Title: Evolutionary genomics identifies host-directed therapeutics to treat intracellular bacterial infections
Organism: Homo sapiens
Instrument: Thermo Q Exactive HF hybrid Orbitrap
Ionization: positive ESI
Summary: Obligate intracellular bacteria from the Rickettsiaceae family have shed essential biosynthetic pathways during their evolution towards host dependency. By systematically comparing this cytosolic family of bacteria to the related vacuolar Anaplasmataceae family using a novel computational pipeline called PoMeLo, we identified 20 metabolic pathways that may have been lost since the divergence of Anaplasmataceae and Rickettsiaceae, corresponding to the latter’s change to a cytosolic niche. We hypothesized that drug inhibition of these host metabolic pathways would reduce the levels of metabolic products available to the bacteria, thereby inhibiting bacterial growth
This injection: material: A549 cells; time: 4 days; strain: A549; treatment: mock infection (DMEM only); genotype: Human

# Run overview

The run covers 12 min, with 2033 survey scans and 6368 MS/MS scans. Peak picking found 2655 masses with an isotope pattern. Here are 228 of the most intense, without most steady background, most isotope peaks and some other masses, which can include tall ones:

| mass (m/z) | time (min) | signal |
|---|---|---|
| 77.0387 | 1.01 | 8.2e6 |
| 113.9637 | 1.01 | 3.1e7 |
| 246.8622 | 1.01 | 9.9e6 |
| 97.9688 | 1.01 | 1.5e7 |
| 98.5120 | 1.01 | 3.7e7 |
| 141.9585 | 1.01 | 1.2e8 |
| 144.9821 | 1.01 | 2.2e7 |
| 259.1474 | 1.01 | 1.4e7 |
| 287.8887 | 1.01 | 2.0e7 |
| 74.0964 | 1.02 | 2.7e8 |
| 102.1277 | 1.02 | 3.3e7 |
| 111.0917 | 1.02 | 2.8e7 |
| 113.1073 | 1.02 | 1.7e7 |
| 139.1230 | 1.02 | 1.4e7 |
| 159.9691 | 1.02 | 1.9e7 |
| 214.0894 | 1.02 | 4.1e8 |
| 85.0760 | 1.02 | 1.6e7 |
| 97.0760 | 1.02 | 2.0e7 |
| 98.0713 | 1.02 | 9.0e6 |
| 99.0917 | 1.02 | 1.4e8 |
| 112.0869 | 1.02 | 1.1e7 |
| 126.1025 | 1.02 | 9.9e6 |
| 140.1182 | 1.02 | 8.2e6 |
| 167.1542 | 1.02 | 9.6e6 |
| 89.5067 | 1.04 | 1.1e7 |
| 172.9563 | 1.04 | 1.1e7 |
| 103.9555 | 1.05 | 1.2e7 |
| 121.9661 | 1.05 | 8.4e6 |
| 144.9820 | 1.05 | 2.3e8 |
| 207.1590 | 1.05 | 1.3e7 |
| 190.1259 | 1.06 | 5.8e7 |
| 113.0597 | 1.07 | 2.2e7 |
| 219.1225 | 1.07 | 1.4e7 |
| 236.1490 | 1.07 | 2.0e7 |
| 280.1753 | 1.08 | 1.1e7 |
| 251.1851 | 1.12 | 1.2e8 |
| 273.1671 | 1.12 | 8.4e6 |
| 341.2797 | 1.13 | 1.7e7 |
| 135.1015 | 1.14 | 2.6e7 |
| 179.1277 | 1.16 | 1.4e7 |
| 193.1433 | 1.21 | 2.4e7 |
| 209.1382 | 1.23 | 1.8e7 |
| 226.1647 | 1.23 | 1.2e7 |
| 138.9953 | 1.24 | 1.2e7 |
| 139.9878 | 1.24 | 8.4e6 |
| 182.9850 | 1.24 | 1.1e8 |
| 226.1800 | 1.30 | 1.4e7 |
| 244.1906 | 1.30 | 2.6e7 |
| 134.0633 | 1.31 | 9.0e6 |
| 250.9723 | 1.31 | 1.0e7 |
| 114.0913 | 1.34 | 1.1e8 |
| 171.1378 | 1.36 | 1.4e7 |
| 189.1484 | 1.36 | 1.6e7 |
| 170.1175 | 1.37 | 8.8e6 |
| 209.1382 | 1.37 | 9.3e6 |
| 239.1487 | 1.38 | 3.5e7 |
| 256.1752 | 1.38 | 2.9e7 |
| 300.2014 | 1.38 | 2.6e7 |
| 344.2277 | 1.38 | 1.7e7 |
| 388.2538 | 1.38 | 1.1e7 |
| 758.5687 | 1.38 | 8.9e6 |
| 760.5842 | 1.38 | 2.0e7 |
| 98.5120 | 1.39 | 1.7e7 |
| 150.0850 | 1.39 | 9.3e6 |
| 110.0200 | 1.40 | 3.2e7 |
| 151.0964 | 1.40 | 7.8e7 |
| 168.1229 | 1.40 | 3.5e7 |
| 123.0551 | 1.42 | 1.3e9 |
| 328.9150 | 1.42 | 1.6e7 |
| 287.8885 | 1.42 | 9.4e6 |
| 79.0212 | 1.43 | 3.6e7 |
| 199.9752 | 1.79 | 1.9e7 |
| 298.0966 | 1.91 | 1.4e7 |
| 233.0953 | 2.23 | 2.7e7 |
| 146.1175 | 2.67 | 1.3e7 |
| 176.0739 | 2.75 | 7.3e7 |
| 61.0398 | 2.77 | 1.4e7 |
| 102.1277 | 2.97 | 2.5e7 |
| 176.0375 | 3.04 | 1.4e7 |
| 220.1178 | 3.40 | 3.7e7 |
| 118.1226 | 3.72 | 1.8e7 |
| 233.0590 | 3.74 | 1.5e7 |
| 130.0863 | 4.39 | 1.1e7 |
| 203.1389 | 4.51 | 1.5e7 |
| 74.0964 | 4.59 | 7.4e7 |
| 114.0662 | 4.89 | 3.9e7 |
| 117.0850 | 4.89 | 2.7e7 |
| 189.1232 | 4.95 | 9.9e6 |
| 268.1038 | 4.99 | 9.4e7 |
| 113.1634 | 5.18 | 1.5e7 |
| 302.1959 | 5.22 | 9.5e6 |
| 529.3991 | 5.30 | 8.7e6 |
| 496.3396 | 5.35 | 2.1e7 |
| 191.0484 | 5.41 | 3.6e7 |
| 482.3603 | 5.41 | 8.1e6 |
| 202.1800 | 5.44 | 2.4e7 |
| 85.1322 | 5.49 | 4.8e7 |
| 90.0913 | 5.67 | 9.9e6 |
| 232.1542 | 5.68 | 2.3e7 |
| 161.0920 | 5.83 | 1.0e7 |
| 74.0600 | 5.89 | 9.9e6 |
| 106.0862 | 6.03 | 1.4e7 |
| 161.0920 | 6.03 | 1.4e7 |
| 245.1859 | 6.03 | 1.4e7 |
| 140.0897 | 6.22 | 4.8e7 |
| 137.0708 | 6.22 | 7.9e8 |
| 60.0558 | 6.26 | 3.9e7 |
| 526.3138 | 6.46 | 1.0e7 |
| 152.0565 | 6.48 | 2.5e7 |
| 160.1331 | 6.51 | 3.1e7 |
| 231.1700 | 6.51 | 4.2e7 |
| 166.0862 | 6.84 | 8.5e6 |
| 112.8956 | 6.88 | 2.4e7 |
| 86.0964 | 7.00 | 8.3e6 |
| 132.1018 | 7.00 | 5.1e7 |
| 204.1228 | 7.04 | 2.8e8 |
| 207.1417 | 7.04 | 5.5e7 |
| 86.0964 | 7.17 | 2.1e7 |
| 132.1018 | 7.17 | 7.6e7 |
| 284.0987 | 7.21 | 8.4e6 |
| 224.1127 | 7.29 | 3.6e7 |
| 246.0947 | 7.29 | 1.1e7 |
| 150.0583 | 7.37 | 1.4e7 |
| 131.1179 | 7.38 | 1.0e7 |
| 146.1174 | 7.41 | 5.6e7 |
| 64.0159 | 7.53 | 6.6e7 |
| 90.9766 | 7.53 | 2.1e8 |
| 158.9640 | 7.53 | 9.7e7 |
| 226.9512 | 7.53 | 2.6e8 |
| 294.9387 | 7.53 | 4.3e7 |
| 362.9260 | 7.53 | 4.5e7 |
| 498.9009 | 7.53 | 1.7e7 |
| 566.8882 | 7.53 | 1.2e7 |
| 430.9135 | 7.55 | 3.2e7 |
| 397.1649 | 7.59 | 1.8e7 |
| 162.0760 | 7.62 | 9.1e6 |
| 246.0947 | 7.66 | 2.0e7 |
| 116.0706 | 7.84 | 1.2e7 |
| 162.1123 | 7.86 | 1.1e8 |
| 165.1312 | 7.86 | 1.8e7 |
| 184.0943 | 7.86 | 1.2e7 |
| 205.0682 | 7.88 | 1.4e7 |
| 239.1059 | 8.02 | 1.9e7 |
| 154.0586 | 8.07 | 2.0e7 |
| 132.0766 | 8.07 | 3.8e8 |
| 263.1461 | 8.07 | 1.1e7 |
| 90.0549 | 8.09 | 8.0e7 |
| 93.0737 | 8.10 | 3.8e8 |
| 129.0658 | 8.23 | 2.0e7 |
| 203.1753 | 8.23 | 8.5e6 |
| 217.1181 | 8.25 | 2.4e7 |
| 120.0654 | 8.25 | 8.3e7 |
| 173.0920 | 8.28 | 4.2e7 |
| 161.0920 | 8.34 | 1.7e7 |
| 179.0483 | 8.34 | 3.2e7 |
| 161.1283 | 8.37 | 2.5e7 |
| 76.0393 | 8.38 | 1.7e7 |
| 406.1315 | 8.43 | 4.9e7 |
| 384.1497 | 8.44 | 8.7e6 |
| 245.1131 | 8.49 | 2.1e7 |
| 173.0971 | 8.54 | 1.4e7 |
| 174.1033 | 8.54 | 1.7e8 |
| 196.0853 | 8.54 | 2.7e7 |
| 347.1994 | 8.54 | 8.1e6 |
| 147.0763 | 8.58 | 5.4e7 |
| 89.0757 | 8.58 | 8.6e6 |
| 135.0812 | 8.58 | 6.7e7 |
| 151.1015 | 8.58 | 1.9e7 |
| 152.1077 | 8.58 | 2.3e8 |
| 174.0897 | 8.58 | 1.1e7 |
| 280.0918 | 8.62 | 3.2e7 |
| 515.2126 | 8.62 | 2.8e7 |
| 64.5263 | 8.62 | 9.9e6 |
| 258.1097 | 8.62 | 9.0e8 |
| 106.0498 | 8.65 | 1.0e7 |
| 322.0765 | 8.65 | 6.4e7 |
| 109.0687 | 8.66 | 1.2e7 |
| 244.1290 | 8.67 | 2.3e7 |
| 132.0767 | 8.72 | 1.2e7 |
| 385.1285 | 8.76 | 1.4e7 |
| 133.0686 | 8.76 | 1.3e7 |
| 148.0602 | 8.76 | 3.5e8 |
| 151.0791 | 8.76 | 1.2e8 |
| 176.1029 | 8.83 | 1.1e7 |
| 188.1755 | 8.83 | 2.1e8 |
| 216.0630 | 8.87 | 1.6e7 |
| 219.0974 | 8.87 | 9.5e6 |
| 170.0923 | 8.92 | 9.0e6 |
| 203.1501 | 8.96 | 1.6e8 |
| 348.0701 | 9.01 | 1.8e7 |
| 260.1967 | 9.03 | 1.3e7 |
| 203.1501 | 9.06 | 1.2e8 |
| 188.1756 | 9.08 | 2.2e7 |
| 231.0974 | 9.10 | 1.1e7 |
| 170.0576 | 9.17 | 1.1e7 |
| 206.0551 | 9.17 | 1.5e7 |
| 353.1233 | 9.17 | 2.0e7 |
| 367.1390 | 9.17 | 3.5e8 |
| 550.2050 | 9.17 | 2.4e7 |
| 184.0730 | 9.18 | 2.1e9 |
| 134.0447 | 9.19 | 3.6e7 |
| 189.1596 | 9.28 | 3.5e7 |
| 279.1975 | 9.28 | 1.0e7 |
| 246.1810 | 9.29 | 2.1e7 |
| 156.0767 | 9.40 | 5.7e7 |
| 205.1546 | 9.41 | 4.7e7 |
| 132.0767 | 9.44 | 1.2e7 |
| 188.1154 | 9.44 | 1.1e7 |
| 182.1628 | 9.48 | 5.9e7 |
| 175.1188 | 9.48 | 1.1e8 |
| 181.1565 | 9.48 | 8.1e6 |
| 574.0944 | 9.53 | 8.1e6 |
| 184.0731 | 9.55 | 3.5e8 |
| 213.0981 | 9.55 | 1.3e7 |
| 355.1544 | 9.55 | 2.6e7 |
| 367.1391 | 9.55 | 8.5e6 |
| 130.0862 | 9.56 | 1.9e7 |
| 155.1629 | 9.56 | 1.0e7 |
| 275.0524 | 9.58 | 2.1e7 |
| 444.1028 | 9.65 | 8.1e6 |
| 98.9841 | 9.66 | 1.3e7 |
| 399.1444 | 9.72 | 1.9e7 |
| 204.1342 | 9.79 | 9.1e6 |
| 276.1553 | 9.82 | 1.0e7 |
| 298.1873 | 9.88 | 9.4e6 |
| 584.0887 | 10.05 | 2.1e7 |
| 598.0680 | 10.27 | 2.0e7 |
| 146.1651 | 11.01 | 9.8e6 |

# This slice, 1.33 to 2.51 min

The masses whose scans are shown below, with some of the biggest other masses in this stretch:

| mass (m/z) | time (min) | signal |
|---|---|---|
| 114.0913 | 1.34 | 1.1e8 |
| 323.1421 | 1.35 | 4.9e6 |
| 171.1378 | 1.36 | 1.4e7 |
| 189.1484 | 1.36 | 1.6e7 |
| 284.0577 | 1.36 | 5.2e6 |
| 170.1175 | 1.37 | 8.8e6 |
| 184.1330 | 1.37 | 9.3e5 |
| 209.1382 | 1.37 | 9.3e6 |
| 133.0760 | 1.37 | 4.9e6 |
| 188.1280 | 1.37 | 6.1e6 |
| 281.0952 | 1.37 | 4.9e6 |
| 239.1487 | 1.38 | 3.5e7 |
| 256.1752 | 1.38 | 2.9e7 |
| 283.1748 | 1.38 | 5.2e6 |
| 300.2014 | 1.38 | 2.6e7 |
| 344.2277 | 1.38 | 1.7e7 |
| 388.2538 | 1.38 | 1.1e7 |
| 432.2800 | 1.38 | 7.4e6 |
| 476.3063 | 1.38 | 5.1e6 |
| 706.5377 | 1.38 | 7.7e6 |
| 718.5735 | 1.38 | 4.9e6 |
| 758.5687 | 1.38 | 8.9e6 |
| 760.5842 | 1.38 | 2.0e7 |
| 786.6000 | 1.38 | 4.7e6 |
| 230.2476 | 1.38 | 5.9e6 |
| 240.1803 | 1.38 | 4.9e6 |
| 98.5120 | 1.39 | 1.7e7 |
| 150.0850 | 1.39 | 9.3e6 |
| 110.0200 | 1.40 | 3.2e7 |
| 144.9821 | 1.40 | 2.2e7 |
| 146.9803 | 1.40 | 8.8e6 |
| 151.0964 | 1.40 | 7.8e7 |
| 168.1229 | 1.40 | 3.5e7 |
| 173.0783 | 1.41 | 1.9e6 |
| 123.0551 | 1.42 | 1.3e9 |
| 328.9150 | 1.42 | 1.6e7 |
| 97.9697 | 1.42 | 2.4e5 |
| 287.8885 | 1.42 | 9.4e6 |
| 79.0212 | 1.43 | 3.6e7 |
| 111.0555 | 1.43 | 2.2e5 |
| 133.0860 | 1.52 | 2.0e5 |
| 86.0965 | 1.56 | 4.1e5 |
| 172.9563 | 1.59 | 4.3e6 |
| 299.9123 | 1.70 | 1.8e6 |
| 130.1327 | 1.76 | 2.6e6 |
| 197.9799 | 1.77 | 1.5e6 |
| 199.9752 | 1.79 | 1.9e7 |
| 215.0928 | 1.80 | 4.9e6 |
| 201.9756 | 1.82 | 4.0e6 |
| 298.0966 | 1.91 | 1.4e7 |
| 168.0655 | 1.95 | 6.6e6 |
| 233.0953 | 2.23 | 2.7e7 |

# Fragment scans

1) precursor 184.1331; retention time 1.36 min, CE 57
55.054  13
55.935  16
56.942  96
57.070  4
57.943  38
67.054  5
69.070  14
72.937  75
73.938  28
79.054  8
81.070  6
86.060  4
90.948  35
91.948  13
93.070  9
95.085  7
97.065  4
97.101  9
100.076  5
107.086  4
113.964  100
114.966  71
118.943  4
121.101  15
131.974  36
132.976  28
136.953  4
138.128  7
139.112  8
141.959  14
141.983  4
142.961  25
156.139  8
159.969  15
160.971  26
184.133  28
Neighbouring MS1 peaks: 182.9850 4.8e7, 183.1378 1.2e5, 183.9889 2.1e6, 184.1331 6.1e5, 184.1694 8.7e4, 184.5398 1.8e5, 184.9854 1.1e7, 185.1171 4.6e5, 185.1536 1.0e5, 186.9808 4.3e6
Reads as inorganic or metal-containing ion. Confidence 0.80. The spectrum may be mixed.

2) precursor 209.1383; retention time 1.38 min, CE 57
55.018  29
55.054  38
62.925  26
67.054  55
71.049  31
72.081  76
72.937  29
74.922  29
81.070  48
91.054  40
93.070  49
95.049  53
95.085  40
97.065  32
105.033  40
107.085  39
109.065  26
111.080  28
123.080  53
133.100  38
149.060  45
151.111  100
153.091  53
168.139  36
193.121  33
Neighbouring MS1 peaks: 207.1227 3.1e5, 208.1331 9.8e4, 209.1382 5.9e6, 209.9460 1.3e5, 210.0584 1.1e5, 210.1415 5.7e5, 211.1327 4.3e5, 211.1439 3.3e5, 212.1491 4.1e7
Best ion formula, uncertain: C9H21O5+. Confidence 0.67.
Annotated peaks: 55.018: C3H3O+ | 55.054: C4H7+ | 67.054: C5H7+ | 71.049: C4H7O+ | 81.070: C6H9+ | 91.054: C7H7+ | 93.070: C7H9+ | 95.049: C6H7O+ | 95.085: C7H11+ | 97.065: C6H9O+ | 107.085: C8H11+ | 109.065: C7H9O+ | 111.080: C7H11O+ | 123.080: C8H11O+

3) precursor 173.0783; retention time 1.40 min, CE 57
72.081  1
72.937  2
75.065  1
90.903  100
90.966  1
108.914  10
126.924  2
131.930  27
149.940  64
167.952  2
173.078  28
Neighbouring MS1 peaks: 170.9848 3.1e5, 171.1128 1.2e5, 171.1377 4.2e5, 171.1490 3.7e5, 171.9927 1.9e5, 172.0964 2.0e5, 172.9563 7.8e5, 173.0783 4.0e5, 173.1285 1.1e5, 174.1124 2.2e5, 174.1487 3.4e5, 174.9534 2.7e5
Best ion formula, uncertain: C6H14NaO4+. Much of the strong signal is not assigned to this ion. The spectrum may be mixed.

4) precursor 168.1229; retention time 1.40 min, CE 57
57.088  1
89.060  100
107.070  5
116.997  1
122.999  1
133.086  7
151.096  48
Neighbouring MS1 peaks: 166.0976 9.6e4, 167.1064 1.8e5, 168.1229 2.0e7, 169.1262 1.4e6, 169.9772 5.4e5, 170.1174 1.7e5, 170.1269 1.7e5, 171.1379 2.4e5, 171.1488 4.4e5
Elutes with scan 3, and together they fit one molecule, C6H14O4, as [M+Na]+ there and [M+NH4]+ here. [M+NH4]+ of C6H14O4, probably Triethylene glycol, OCCOCCOCCO. Confidence 0.81.
Chance of each structure for C6H14O4 [M+NH4]+: 81% Triethylene glycol, OCCOCCOCCO | 19% not listed
Annotated peaks: 89.060: C4H9O2+ (piece *CCOCCO) | 107.070: C4H11O3+ (piece *OCCOCCO) | 133.086: C6H13O3+ (loss of H2O + NH3) | 151.096: C6H15O4+ (loss of NH3)

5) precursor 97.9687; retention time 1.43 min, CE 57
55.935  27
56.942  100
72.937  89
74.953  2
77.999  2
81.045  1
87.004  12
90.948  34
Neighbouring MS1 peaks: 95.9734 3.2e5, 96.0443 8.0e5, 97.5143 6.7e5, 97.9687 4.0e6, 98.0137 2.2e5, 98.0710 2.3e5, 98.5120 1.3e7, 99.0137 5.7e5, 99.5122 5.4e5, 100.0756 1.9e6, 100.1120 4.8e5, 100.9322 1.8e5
Reads as inorganic or metal-containing ion. Confidence 0.80.

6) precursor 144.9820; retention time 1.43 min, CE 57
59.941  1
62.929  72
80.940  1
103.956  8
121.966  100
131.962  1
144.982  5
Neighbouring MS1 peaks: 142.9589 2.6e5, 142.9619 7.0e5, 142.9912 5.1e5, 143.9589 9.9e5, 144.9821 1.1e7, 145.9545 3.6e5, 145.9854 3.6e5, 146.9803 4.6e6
Reads as inorganic or metal-containing ion. Confidence 0.80.

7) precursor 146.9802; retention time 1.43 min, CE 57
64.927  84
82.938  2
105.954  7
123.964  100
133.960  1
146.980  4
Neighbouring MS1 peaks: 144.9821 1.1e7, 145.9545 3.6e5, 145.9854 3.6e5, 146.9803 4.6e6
Reads as inorganic or metal-containing ion. Confidence 0.80.

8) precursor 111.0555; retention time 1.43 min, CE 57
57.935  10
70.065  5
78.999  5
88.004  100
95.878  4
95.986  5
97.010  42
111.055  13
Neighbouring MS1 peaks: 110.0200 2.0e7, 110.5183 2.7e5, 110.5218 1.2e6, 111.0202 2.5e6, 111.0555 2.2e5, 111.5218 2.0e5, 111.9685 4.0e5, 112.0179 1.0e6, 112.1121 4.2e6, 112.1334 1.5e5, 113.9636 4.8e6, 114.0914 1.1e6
Best ion formula, uncertain: C5H7N2O+. A better scan would help confirm this. Much of the strong signal is not assigned to this ion. The spectrum may be mixed.

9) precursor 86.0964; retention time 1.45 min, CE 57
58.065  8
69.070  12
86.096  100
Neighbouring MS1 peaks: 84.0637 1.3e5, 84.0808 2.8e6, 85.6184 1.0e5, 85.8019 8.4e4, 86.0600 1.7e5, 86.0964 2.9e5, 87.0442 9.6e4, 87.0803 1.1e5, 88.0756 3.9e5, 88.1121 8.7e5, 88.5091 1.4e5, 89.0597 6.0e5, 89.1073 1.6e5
Likely formula C5H11N ([M+H]+, ion C5H12N+). Confidence 0.87. The spectrum may be mixed.
Chance of each structure for C5H11N [M+H]+: 18% Piperidine, C1CCNCC1 | 82% not listed
Annotated peaks: 58.065: C3H8N+ (loss of C2H4) | 69.070: C5H9+ (loss of NH3) | 86.096: precursor

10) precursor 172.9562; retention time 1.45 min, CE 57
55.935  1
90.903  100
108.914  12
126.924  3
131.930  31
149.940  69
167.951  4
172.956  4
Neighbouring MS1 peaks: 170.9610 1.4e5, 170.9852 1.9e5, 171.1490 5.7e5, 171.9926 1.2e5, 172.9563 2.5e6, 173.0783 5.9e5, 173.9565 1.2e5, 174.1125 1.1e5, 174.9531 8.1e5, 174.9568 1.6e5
Reads as inorganic or metal-containing ion. Confidence 0.80.

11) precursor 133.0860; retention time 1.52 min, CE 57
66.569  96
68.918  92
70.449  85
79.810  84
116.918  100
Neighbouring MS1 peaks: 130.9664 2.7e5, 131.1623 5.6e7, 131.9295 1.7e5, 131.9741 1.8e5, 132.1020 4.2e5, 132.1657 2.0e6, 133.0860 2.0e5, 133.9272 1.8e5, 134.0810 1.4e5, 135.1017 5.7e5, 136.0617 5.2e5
Composition C6H13O3+; not identified further. A better scan would help confirm this. Much of the strong signal is not assigned to this ion.

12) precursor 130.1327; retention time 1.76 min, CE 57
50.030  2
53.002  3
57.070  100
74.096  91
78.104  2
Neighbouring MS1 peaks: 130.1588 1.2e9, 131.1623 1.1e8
Small ions: 74.096 C4H12N+, 57.070 C4H9+. The spectrum may be mixed.

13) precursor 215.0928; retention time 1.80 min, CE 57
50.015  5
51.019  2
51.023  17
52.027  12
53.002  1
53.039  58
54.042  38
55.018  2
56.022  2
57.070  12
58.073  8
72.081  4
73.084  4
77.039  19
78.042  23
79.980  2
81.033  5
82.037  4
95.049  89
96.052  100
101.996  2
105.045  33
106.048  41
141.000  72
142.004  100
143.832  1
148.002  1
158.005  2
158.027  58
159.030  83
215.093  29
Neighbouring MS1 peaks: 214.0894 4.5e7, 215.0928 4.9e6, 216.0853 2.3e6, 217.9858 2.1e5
Neutral losses: C4H8 to 159.030. Small ions: 105.045 C6H5N2+, 95.049 C6H7O+, 81.033 C5H5O+, 77.039 C6H5+, 57.070 C4H9+, 53.039 C4H5+, 51.023 C4H3+.

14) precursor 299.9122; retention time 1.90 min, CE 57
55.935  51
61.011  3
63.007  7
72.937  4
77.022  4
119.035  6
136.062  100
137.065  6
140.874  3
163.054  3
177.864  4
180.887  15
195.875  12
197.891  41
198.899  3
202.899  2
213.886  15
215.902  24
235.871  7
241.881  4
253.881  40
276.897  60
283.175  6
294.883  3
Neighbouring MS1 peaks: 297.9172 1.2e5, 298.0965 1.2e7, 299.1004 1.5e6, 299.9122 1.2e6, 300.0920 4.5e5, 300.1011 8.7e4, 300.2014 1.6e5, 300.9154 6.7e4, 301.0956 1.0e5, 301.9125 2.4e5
Reads as inorganic or metal-containing ion. Confidence 0.80.

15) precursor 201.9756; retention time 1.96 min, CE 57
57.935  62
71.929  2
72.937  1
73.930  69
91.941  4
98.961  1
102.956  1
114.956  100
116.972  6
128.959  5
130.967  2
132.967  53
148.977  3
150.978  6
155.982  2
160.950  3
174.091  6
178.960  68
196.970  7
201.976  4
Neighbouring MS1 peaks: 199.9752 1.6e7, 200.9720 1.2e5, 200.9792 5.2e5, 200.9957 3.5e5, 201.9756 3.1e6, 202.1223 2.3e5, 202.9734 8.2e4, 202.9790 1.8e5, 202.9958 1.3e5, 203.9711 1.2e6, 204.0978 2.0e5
Reads as inorganic or metal-containing ion. Confidence 0.80.

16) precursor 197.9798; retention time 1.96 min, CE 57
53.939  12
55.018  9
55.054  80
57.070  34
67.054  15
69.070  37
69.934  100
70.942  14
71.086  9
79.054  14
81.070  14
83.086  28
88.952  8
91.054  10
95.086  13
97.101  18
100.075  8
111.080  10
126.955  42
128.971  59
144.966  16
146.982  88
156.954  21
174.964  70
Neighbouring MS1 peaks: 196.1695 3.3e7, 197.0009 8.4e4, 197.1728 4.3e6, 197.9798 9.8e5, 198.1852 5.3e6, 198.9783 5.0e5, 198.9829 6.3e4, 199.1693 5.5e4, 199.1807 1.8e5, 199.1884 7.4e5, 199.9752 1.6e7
No confident match or formula. The spectrum may be mixed.

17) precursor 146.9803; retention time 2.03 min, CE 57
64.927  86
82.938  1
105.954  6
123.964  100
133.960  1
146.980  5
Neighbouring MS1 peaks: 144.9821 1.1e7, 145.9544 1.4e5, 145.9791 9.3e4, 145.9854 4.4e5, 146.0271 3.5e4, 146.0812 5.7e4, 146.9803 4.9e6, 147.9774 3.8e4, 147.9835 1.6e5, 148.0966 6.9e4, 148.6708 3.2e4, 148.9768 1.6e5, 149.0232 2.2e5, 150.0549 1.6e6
Reads as inorganic or metal-containing ion. Confidence 0.80.

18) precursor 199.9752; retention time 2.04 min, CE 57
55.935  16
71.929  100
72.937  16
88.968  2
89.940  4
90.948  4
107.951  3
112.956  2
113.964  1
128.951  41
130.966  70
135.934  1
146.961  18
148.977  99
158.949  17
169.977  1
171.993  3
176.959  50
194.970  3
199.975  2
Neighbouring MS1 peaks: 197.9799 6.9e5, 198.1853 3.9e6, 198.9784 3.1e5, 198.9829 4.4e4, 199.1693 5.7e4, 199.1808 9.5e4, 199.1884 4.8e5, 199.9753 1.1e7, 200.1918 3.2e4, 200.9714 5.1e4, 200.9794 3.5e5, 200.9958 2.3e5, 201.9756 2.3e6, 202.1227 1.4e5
Reads as inorganic or metal-containing ion. Confidence 0.80.

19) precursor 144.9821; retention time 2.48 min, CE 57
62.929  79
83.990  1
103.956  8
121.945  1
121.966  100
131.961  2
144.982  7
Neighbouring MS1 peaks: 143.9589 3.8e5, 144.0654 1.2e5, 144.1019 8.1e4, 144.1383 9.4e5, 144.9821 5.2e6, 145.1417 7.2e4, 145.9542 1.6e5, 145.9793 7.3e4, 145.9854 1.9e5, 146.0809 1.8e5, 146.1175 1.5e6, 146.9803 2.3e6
Reads as inorganic or metal-containing ion. Confidence 0.80.

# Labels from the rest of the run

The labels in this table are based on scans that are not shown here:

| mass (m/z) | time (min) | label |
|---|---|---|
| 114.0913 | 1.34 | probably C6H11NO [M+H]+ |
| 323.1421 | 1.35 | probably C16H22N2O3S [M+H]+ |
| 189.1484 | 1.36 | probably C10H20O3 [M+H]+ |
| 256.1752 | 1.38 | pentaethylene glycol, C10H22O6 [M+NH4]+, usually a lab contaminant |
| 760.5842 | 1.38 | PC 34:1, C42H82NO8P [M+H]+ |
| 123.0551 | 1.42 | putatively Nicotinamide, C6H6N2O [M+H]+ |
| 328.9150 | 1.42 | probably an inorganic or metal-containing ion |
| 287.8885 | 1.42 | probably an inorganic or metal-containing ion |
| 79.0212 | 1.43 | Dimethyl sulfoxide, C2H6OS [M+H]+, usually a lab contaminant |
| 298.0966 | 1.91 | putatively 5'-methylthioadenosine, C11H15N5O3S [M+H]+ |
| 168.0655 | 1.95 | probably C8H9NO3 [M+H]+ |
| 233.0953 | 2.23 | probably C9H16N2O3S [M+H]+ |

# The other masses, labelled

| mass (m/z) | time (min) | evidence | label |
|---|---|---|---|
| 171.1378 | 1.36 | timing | probably [M+H-H2O]+ of the molecule that gives 189.1484 (C10H20O3) |
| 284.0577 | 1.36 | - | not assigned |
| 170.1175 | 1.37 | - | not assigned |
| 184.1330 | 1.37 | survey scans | probably an isotope peak of 182.1386 |
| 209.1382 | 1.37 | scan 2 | tentatively C9H21O5+ |
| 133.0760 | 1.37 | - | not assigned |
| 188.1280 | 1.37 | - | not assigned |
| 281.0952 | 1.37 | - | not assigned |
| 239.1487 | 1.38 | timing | probably [M+H]+ of the molecule that gives 256.1752 (pentaethylene glycol), usually a lab contaminant |
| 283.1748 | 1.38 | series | likely a PEG-type polymer or detergent, in a series 44.026 Da apart in neutral mass |
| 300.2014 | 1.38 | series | likely a PEG-type polymer or detergent, in a series 44.026 Da apart in neutral mass |
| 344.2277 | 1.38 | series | likely a PEG-type polymer or detergent, in a series 44.026 Da apart in neutral mass |
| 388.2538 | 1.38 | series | likely a PEG-type polymer or detergent, in a series 44.026 Da apart in neutral mass |
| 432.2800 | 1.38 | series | likely a PEG-type polymer or detergent, in a series 44.026 Da apart in neutral mass |
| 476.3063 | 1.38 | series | likely a PEG-type polymer or detergent, in a series 44.026 Da apart in neutral mass |
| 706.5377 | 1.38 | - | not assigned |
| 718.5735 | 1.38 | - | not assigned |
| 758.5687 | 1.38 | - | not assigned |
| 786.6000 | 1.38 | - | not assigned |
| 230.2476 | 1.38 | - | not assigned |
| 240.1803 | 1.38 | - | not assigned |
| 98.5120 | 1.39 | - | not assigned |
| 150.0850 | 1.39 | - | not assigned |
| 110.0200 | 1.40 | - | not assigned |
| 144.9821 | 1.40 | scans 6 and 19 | probably an inorganic or metal-containing ion |
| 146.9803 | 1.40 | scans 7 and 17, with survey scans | probably an isotope peak of 144.9821 |
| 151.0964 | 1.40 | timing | probably [M+H]+ of the molecule that gives 168.1229 (likely Triethylene glycol), usually a lab contaminant |
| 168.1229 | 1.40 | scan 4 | likely Triethylene glycol, C6H14O4 [M+NH4]+, usually a lab contaminant |
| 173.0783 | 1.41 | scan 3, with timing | probably [M+Na]+ of the molecule that gives 168.1229 (likely Triethylene glycol), usually a lab contaminant |
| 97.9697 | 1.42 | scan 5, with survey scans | probably an isotope peak of 95.9734 |
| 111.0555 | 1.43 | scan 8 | tentatively C5H7N2O+ (the spectrum may be mixed) |
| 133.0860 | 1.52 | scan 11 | probably C6H13O3+ (the spectrum may be mixed) |
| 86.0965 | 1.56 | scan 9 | probably C5H11N [M+H]+ (the spectrum may be mixed) |
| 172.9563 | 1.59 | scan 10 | probably an inorganic or metal-containing ion |
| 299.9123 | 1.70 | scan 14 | probably an inorganic or metal-containing ion |
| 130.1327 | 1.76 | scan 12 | not assigned |
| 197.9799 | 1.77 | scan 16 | not assigned |
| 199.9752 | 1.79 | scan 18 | probably an inorganic or metal-containing ion |
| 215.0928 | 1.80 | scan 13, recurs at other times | not assigned (perhaps background, or a peak's tail) |
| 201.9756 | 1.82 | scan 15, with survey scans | probably an isotope peak of 199.9752 |

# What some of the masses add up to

- At 1.36 min, 2 masses probably come from one molecule, C10H20O3: 189.1484 [M+H]+ and 171.1378 [M+H-H2O]+.
- At 1.38 min, 2 masses probably come from one molecule, pentaethylene glycol (C10H22O6), usually a lab contaminant: 256.1752 [M+NH4]+ and 239.1487 [M+H]+.
- At 1.40 min, 3 masses probably come from one molecule, likely Triethylene glycol (C6H14O4), usually a lab contaminant: 168.1229 [M+NH4]+, 151.0964 [M+H]+ and 173.0783 [M+Na]+.